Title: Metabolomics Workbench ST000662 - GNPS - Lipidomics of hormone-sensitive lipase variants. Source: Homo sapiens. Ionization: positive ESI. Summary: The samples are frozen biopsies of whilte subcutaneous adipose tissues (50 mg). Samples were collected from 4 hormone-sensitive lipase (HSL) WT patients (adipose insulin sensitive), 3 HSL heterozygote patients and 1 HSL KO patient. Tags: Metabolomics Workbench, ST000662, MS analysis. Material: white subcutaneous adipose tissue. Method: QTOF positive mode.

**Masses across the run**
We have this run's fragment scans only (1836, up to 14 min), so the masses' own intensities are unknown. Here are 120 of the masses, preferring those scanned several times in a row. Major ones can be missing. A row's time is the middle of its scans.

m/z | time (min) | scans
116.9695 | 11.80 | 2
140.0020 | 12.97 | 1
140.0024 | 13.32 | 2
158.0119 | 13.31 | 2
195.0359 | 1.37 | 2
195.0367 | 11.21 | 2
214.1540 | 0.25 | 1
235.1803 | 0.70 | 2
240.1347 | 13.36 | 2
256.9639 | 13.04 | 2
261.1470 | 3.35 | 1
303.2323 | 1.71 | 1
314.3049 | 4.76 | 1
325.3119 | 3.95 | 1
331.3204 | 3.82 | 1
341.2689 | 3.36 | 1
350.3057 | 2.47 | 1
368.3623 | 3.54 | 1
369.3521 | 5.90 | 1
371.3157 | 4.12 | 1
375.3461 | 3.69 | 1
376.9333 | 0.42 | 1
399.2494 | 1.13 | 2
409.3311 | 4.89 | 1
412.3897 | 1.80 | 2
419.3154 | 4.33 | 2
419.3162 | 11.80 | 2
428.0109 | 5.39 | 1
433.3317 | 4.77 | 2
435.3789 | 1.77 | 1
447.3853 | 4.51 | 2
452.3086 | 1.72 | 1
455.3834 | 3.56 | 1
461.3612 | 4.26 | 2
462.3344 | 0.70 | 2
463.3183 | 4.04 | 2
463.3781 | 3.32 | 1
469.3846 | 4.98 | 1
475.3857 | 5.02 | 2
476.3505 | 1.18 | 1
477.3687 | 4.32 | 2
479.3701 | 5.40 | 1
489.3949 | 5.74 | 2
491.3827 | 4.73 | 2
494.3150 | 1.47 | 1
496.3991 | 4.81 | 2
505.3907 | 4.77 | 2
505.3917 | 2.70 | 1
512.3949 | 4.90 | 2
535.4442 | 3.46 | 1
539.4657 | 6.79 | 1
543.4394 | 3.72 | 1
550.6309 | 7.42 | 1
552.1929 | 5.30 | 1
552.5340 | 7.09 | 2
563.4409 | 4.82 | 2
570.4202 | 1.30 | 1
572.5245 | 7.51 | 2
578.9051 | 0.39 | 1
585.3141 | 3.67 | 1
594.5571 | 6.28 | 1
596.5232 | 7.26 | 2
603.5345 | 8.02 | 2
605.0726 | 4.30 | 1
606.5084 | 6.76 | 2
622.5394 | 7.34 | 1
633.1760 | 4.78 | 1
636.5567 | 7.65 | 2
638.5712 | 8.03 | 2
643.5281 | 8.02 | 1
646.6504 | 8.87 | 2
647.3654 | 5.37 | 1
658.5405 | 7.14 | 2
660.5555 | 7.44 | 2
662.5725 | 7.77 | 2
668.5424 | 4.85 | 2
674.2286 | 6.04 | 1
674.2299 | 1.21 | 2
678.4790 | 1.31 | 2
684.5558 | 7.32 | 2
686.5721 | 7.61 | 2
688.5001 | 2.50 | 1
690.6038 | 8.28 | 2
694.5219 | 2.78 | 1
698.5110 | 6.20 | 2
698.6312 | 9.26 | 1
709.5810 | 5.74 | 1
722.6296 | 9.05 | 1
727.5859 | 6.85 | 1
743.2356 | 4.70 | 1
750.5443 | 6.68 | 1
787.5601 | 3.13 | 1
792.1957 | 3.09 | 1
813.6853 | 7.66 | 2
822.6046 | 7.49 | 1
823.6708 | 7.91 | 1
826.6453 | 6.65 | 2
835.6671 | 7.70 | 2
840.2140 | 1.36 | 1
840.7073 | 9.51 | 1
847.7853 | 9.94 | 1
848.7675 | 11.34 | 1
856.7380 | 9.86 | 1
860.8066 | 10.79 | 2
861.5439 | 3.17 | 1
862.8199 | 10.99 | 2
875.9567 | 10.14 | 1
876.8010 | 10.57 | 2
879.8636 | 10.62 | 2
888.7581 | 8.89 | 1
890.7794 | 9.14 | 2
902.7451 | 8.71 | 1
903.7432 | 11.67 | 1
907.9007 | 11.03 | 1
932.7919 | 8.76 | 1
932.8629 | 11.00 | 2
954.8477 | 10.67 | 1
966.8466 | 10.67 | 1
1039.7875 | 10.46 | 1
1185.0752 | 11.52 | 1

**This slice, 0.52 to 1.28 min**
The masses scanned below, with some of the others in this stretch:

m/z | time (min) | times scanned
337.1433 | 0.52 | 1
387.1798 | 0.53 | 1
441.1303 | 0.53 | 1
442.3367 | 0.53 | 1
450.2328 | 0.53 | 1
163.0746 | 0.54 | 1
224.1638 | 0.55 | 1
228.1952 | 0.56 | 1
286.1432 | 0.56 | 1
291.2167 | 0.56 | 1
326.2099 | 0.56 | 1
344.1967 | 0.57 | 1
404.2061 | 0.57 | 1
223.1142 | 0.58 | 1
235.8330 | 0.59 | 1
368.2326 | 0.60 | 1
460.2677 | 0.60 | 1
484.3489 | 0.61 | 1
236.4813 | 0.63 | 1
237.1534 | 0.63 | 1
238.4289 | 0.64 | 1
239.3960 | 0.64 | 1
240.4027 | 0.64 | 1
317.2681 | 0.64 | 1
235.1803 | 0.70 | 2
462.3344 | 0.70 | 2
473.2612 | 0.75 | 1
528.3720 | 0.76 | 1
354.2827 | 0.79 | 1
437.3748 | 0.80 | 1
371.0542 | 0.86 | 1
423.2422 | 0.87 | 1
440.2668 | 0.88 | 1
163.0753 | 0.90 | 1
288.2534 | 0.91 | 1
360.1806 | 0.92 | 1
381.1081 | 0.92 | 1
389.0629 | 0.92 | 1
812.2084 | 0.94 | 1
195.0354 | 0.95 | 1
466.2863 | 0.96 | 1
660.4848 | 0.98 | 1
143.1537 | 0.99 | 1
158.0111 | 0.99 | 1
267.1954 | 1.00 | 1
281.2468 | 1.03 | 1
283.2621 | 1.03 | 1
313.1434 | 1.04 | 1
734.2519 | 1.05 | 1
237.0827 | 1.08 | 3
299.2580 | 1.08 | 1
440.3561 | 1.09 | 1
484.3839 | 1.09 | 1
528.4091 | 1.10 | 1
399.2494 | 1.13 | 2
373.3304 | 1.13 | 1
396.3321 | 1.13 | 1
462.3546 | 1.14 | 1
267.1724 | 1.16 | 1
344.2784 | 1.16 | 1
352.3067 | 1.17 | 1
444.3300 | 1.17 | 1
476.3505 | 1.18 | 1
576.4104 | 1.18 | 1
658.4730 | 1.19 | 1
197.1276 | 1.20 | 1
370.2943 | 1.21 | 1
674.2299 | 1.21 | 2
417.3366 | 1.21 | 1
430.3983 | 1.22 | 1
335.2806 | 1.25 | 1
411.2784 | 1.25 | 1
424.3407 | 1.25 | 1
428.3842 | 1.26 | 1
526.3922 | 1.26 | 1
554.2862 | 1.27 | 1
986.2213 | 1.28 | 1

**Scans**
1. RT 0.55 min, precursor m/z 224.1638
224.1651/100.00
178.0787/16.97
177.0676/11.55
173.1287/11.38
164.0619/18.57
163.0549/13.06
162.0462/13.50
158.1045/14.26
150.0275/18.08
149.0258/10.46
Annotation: Best ion formula, uncertain: C13H22NO2+.

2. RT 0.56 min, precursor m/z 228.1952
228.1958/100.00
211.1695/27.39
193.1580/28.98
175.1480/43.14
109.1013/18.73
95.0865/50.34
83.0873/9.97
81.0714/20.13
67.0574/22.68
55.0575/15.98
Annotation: Ion formula C13H26NO2+; adduct and structure open. Estimated probability 1.00. Likely class: Fatty Acyls.
Annotated peaks:
  95.0865 = C7H11+ (loss of C6H15NO2)
  109.1013 = C8H13+ (loss of C5H13NO2)
  175.1480 = C13H19+ (loss of 2 H2O + NH3)
  211.1695 = C13H23O2+ (loss of NH3)
  228.1958 = C13H26NO2+ (precursor)

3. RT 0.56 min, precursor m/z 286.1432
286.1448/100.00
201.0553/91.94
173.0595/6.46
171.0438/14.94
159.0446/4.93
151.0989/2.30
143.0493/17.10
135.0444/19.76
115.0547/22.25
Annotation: Neutral formula C17H19NO3 ([M+H]+); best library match Piperine, SMILES O=C(C=CC=Cc1ccc2c(c1)OCO2)N1CCCCC1. Compound class: Alkaloids and derivatives.
Annotated peaks:
  115.0547 = C9H7+ (loss of C8H13NO3)
  135.0444 = C8H7O2+ (loss of C9H13NO)
  143.0493 = C10H7O+ (loss of C7H13NO2)
  159.0446 = C10H7O2+ (loss of C7H13NO)
  171.0438 = C11H7O2+ (loss of C6H13NO)
  173.0595 = C11H9O2+ from *C=CC=Cc1ccc2c(c1)OCO2
  201.0553 = C12H9O3+ from *C(=O)C=CC=Cc1ccc2c(c1)OCO2
  286.1448 = C17H20NO3+ (precursor)

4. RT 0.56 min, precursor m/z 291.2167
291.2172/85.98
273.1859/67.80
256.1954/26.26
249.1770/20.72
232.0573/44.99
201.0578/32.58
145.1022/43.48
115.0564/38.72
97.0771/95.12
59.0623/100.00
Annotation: Small ions: 145.1022 C11H13+, 97.0771 C5H9N2+.

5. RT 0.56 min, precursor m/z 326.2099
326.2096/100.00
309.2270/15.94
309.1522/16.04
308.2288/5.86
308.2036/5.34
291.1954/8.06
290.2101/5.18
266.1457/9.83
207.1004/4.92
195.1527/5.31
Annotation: No annotation.

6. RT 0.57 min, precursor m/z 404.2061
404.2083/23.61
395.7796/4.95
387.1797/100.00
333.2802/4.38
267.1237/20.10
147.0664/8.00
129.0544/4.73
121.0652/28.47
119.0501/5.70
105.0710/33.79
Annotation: Likely formula C22H26O6 ([M+NH4]+, ion C22H30NO6+). Estimated probability 0.97.
Annotated peaks:
  105.0710 = C8H9+
  119.0501 = C8H7O+
  121.0652 = C8H9O+
  129.0544 = C6H9O3+
  147.0664 = C6H11O4+
  267.1237 = C14H19O5+ (loss of C8H11NO)
  387.1797 = C22H27O6+ (loss of NH3)
  404.2083 = C22H30NO6+ (precursor)
Ranked candidates for C22H26O6 [M+NH4]+:
  Cc1ccc(C2OC3COC(c4ccc(C)cc4)OC3C(C(O)CO)O2)cc1 (0.47)
  Cc1cccc(C2OC3COC(c4cccc(C)c4)OC3C(C(O)CO)O2)c1 (0.06)
  Cc1ccccc1C1OC2COC(c3ccccc3C)OC2C(C(O)CO)O1 (0.05)
  Cc1ccc(C2OCC(C3OC(c4ccc(C)cc4)OC3C(O)CO)O2)cc1 (0.04)
  something else (0.38)

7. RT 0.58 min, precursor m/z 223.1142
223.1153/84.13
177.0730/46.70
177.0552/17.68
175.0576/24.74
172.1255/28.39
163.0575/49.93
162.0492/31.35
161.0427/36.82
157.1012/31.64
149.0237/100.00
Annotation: Best ion formula, uncertain: C13H19OS+. The call may need more than this one scan. Estimated probability 0.75.
Annotated peaks:
  157.1012 = C12H13+
  161.0427 = C10H9S+
  162.0492 = C10H10S+•
  163.0575 = C10H11S+ (loss of C3H8O)
  172.1255 = C13H16+•
  175.0576 = C11H11S+
  177.0730 = C11H13S+ (loss of C2H6O)
  223.1153 = C13H19OS+ (precursor)

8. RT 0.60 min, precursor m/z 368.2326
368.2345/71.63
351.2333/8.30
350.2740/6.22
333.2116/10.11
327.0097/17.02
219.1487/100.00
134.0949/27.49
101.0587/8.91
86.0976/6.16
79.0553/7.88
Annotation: Candidate ion formulas, none certain: C22H30N3O2+ 0.17. Small ions: 79.0553 C6H7+.

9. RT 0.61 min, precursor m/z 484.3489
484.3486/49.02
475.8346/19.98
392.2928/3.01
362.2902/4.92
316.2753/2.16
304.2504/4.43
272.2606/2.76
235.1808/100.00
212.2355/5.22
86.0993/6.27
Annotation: No confident match or formula.

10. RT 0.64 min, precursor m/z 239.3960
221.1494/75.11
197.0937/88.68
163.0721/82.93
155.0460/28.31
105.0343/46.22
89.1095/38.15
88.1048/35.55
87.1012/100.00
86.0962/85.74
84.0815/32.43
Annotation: Not annotated.

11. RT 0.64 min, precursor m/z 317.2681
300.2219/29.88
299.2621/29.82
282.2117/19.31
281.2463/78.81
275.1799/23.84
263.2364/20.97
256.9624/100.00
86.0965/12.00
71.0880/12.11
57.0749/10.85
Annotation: Mass differences fit 3 H2O to 263.2364. Small ions: 86.0965 C5H12N+.

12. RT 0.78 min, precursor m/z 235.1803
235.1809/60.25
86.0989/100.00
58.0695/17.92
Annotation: Ion formula C14H23N2O+; adduct and structure open. A better scan would help confirm this. Much of the strong signal is not assigned to this ion.

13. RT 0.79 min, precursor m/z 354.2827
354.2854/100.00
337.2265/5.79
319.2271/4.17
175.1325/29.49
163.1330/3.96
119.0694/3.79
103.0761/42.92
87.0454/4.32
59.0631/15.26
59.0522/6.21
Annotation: Small ions: 103.0761 C5H11O2+.

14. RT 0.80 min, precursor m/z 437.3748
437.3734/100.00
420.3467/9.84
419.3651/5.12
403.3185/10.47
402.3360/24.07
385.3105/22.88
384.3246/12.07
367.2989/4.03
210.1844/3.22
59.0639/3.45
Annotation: Mass differences fit H2O to 419.3651.

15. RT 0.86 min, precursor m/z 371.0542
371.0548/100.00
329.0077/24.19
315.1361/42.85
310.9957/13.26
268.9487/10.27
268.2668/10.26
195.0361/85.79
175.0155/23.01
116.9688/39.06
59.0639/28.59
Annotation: Mass differences fit C3H6 to 329.0077.

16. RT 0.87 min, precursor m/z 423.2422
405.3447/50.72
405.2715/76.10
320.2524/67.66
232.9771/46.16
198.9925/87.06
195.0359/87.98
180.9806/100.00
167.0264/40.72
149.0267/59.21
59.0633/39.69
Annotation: [M+H]+ of C20H38O7S; best candidate, uncertain: Docusate, CCCCC(CC)COC(=O)CC(C(=O)OCC(CC)CCCC)S(=O)(=O)O.

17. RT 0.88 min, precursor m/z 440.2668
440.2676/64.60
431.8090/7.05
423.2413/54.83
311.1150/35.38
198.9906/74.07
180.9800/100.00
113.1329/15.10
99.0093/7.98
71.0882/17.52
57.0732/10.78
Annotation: Likely Docusate, CCCCC(CC)COC(=O)CC(C(=O)OCC(CC)CCCC)S(=O)(=O)O (C20H38O7S, [M+NH4]+). Estimated probability 0.77. Likely class: Fatty Acyls.
Annotated peaks:
  113.1329 = C8H17+ from *CC(CC)CCCC
  180.9800 = C4H5O6S+
  198.9906 = C4H7O7S+
  311.1150 = C12H23O7S+ (loss of C8H19N)
  423.2413 = C20H39O7S+ (loss of NH3)
  440.2676 = C20H42NO7S+ (precursor)
Ranked candidates for C20H38O7S [M+NH4]+:
  Docusate, CCCCC(CC)COC(=O)CC(C(=O)OCC(CC)CCCC)S(=O)(=O)O (0.77)
  1,4-dioctoxy-1,4-dioxobutane-2-sulfonic acid, CCCCCCCCOC(=O)CC(C(=O)OCCCCCCCC)S(=O)(=O)O (0.04)
  something else (0.19)

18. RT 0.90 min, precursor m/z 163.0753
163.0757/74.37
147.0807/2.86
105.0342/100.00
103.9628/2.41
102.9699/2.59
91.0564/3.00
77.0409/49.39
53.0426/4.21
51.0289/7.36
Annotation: Best ion formula, uncertain: C10H11O2+. The call may need more than this one scan. Estimated probability 0.83.
Annotated peaks:
  105.0342 = C7H5O+ (loss of C3H6O)
  163.0757 = C10H11O2+ (precursor)
Ranked candidates for C10H10O2 [M+H]+:
  Allyl benzoate, C=CCOC(=O)c1ccccc1 (0.23)
  Benzoylacetone, CC(=O)CC(=O)c1ccccc1 (0.05)
  cyclopropyl benzoate, O=C(OC1CC1)c1ccccc1 (0.03)
  something else (0.69)

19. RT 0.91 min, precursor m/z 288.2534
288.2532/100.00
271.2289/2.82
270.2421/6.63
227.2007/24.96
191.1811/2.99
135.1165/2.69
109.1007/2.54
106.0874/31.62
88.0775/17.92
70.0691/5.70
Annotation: Likely Lauryl diethanolamide, CCCCCCCCCCCC(=O)N(CCO)CCO or a close isomer (C16H33NO3, [M+H]+). Estimated probability 0.88. Likely class: Fatty Acyls.
Annotated peaks:
  106.0874 = C4H12NO2+ (loss of C12H22O)
  109.1007 = C8H13+
  135.1165 = C10H15+
  227.2007 = C14H27O2+ (loss of C2H7NO)
  270.2421 = C16H32NO2+ (loss of H2O)
  271.2289 = C16H31O3+ (loss of NH3)
  288.2532 = C16H34NO3+ (precursor)

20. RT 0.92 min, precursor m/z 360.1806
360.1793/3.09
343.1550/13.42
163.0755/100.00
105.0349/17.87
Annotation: [M+NH4]+ of C20H22O5; a weak lead is Di(propylene glycol) dibenzoate, CC(COCC(C)OC(=O)c1ccccc1)OC(=O)c1ccccc1 or something close to it. Estimated probability 0.64.
Annotated peaks:
  163.0755 = C10H11O2+ (loss of C10H15NO3)
  343.1550 = C20H23O5+ (loss of NH3)
  360.1793 = C20H26NO5+ (precursor)
Ranked candidates for C20H22O5 [M+NH4]+:
  Di(propylene glycol) dibenzoate, CC(COCC(C)OC(=O)c1ccccc1)OC(=O)c1ccccc1 (0.29)
  2-(2-benzoyloxypropoxy)propyl benzoate, CC(COC(=O)c1ccccc1)OCC(C)OC(=O)c1ccccc1 (0.10)
  2-(1-benzoyloxypropan-2-yloxy)propyl benzoate, CC(COC(=O)c1ccccc1)OC(C)COC(=O)c1ccccc1 (0.08)
  3-(3-benzoyloxypropoxy)propyl benzoate, O=C(OCCCOCCCOC(=O)c1ccccc1)c1ccccc1 (0.07)
  something else (0.46)

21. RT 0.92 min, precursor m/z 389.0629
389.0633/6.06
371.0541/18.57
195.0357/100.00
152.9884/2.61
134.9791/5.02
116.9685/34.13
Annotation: The ion at 195.0357 would be the monomer if this is a proton-bound dimer. Mass differences fit H2O to 371.0541.

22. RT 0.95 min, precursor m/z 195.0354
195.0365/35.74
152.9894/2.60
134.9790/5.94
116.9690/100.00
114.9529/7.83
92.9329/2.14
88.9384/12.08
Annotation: Reads as inorganic or metal-containing ion. Estimated probability 0.80.

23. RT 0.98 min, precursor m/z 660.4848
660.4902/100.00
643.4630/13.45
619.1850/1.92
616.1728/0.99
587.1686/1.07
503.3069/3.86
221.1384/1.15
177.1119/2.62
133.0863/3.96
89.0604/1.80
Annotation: [M+NH4]+ of C32H66O12; a weak lead is CCCCCCCCCCOCCOCCOCCOCCOCCOCCOCCOCCOCCOCCOCCO or something close to it. Estimated probability 0.52. Likely class: Organooxygen compounds.
Annotated peaks:
  89.0604 = C4H9O2+
  133.0863 = C6H13O3+
  177.1119 = C8H17O4+
  221.1384 = C10H21O5+
  503.3069 = C22H47O12+ (loss of C10H23N)
  643.4630 = C32H67O12+ (loss of NH3)
  660.4902 = C32H70NO12+ (precursor)
Ranked candidates for C32H66O12 [M+NH4]+:
  CCCCCCCCCCOCCOCCOCCOCCOCCOCCOCCOCCOCCOCCOCCO (0.44)
  something else (0.56)

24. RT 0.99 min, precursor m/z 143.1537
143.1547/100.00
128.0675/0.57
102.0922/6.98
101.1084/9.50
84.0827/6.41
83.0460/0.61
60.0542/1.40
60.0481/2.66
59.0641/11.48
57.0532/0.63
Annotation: Best ion formula, uncertain: C8H19N2+. The call may need more than this one scan.

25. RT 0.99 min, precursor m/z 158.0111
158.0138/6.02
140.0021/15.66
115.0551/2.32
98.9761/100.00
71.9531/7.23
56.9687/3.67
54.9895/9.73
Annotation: Reads as inorganic or metal-containing ion. Estimated probability 0.80.

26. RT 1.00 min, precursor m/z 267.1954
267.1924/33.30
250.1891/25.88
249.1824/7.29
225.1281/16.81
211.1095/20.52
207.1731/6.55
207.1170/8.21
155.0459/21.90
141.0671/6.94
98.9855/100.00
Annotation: Best ion formula, uncertain: C16H27O3+. The call may need more than this one scan. Much of the strong signal is not assigned to this ion.

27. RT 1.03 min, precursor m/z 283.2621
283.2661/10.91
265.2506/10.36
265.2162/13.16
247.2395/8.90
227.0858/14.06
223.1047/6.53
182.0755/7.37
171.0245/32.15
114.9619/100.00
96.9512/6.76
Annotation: Ion formula C18H35O2+; adduct and structure open. Much of the strong signal is not assigned to this ion.

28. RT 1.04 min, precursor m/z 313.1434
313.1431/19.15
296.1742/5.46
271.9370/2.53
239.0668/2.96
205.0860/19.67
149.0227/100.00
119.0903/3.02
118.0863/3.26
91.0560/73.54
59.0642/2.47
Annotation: [M+H]+ of C19H20O4; a weak lead is Benzyl butyl phthalate, CCCCOC(=O)c1ccccc1C(=O)OCc1ccccc1 or something close to it. The call may need more than this one scan. Estimated probability 0.51.
Annotated peaks:
  149.0227 = C8H5O3+ (loss of C11H16O)
  205.0860 = C12H13O3+ (loss of C7H8O)
  313.1431 = C19H21O4+ (precursor)

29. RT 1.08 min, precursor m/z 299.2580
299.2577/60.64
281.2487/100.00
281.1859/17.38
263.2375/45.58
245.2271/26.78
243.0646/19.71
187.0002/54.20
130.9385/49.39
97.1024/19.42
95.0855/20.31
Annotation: Best ion formula, uncertain: C18H35O3+. A better scan would help confirm this.

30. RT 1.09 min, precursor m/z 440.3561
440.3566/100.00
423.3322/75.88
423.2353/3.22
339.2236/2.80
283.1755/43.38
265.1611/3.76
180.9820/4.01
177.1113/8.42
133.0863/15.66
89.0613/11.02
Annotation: Mass differences fit NH3 to 423.3322. Small ions: 133.0863 C6H13O3+. Possible markers: 133.0863 (polyethylene glycol unit).

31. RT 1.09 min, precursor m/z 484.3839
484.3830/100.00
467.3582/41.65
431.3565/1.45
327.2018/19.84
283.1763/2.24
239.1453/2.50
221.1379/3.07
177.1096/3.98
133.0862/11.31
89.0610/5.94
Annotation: [M+NH4]+ of C24H50O8; a weak lead is CCCCCCCCCCOCCOCCOCCOCCOCCOCCOCCO or something close to it. Estimated probability 0.56. Likely class: Organooxygen compounds.
Annotated peaks:
  133.0862 = C6H13O3+
  221.1379 = C10H21O5+
  283.1763 = C12H27O7+
  327.2018 = C14H31O8+ (loss of C10H23N)
  467.3582 = C24H51O8+ (loss of NH3)
  484.3830 = C24H54NO8+ (precursor)

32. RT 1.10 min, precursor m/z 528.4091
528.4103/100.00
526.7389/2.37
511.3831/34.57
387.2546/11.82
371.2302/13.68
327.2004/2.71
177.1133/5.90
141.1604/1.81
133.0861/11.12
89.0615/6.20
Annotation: [M+NH4]+ of C26H54O9; a weak lead is CCCCCCCCCCOCCOCCOCCOCCOCCOCCOCCOCCO or something close to it. Estimated probability 0.54. Likely class: Organooxygen compounds.
Annotated peaks:
  133.0861 = C6H13O3+
  177.1133 = C8H17O4+
  327.2004 = C14H31O8+
  371.2302 = C16H35O9+ (loss of C10H23N)
  511.3831 = C26H55O9+ (loss of NH3)
  528.4103 = C26H58NO9+ (precursor)

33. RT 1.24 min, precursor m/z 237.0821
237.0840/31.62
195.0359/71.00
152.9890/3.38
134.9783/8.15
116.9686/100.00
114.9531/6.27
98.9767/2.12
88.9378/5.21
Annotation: Reads as inorganic or metal-containing ion. Estimated probability 0.93.

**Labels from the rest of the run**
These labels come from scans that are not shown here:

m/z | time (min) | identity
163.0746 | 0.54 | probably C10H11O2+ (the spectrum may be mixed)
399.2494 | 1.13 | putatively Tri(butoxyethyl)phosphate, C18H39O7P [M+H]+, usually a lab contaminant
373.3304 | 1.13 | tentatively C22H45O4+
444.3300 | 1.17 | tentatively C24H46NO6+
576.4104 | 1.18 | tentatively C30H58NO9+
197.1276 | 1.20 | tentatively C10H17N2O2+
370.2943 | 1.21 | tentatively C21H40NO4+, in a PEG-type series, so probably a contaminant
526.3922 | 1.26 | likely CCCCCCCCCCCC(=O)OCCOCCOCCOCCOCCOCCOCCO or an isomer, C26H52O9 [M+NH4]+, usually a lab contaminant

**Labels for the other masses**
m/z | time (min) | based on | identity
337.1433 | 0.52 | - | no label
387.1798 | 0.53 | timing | probably [M+H]+ of the molecule that gives 404.2061 (C22H26O6)
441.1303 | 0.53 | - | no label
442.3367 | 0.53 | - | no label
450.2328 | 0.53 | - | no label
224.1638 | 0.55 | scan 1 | tentatively C13H22NO2+
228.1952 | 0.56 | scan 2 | C13H26NO2+
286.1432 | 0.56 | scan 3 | putatively Piperine, C17H19NO3 [M+H]+
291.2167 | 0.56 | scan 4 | no label
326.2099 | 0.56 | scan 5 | no label
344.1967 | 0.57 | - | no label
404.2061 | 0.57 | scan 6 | probably C22H26O6 [M+NH4]+
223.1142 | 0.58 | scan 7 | tentatively C13H19OS+
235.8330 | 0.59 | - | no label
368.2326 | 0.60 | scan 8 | no label
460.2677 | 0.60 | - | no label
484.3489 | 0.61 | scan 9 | no label
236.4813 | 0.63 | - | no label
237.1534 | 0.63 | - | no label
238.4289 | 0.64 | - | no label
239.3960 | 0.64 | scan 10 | no label
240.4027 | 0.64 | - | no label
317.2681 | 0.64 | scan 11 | no label
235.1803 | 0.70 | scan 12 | probably C14H23N2O+ (the spectrum may be mixed)
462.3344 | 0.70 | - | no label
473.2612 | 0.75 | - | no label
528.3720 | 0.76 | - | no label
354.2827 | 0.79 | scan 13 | no label
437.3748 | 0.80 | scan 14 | no label
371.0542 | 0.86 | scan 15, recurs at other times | no label (perhaps background, or a peak's tail)
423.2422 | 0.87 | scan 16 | tentatively Docusate, C20H38O7S [M+H]+, usually a lab contaminant
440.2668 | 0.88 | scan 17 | likely Docusate, C20H38O7S [M+NH4]+, usually a lab contaminant
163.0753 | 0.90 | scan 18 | tentatively C10H11O2+
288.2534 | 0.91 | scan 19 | likely Lauryl diethanolamide or an isomer, C16H33NO3 [M+H]+, usually a lab contaminant
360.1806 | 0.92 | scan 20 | tentatively Di(propylene glycol) dibenzoate or an isomer, C20H22O5 [M+NH4]+, usually a lab contaminant
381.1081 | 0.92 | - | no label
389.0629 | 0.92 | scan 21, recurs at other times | no label (perhaps background, or a peak's tail)
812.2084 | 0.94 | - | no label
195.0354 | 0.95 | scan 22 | probably an inorganic or metal-containing ion
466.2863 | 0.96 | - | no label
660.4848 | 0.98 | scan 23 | tentatively CCCCCCCCCCOCCOCCOCCOCCOCCOCCOCCOCCOCCOCCOCCO or an isomer, C32H66O12 [M+NH4]+, usually a lab contaminant
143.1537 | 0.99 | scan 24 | tentatively C8H19N2+
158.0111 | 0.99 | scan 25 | probably an inorganic or metal-containing ion
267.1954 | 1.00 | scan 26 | tentatively C16H27O3+ (the spectrum may be mixed)
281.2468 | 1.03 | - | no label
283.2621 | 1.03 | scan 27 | probably C18H35O2+ (the spectrum may be mixed)
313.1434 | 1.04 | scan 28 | tentatively Benzyl butyl phthalate or an isomer, C19H20O4 [M+H]+, usually a lab contaminant
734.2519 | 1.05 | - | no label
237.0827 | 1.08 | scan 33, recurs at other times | probably an inorganic or metal-containing ion (perhaps background, or a peak's tail)
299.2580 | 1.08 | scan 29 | tentatively C18H35O3+
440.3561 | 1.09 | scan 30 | no label
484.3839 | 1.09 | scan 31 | tentatively CCCCCCCCCCOCCOCCOCCOCCOCCOCCOCCO or an isomer, C24H50O8 [M+NH4]+, usually a lab contaminant
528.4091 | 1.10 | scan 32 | tentatively CCCCCCCCCCOCCOCCOCCOCCOCCOCCOCCOCCO or an isomer, C26H54O9 [M+NH4]+, usually a lab contaminant
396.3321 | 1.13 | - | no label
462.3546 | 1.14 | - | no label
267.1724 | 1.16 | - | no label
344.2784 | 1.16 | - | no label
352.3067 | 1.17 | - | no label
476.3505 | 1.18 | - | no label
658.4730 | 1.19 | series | probably a PEG-type polymer or detergent, in a series with steps of C2H4O
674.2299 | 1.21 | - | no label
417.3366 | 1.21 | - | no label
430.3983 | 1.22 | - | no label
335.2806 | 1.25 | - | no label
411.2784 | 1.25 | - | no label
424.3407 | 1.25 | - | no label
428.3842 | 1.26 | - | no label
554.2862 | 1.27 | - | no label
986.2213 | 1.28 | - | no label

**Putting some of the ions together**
- At 0.57 min, 2 masses probably come from one molecule, C22H26O6: 404.2061 [M+NH4]+ and 387.1798 [M+H]+.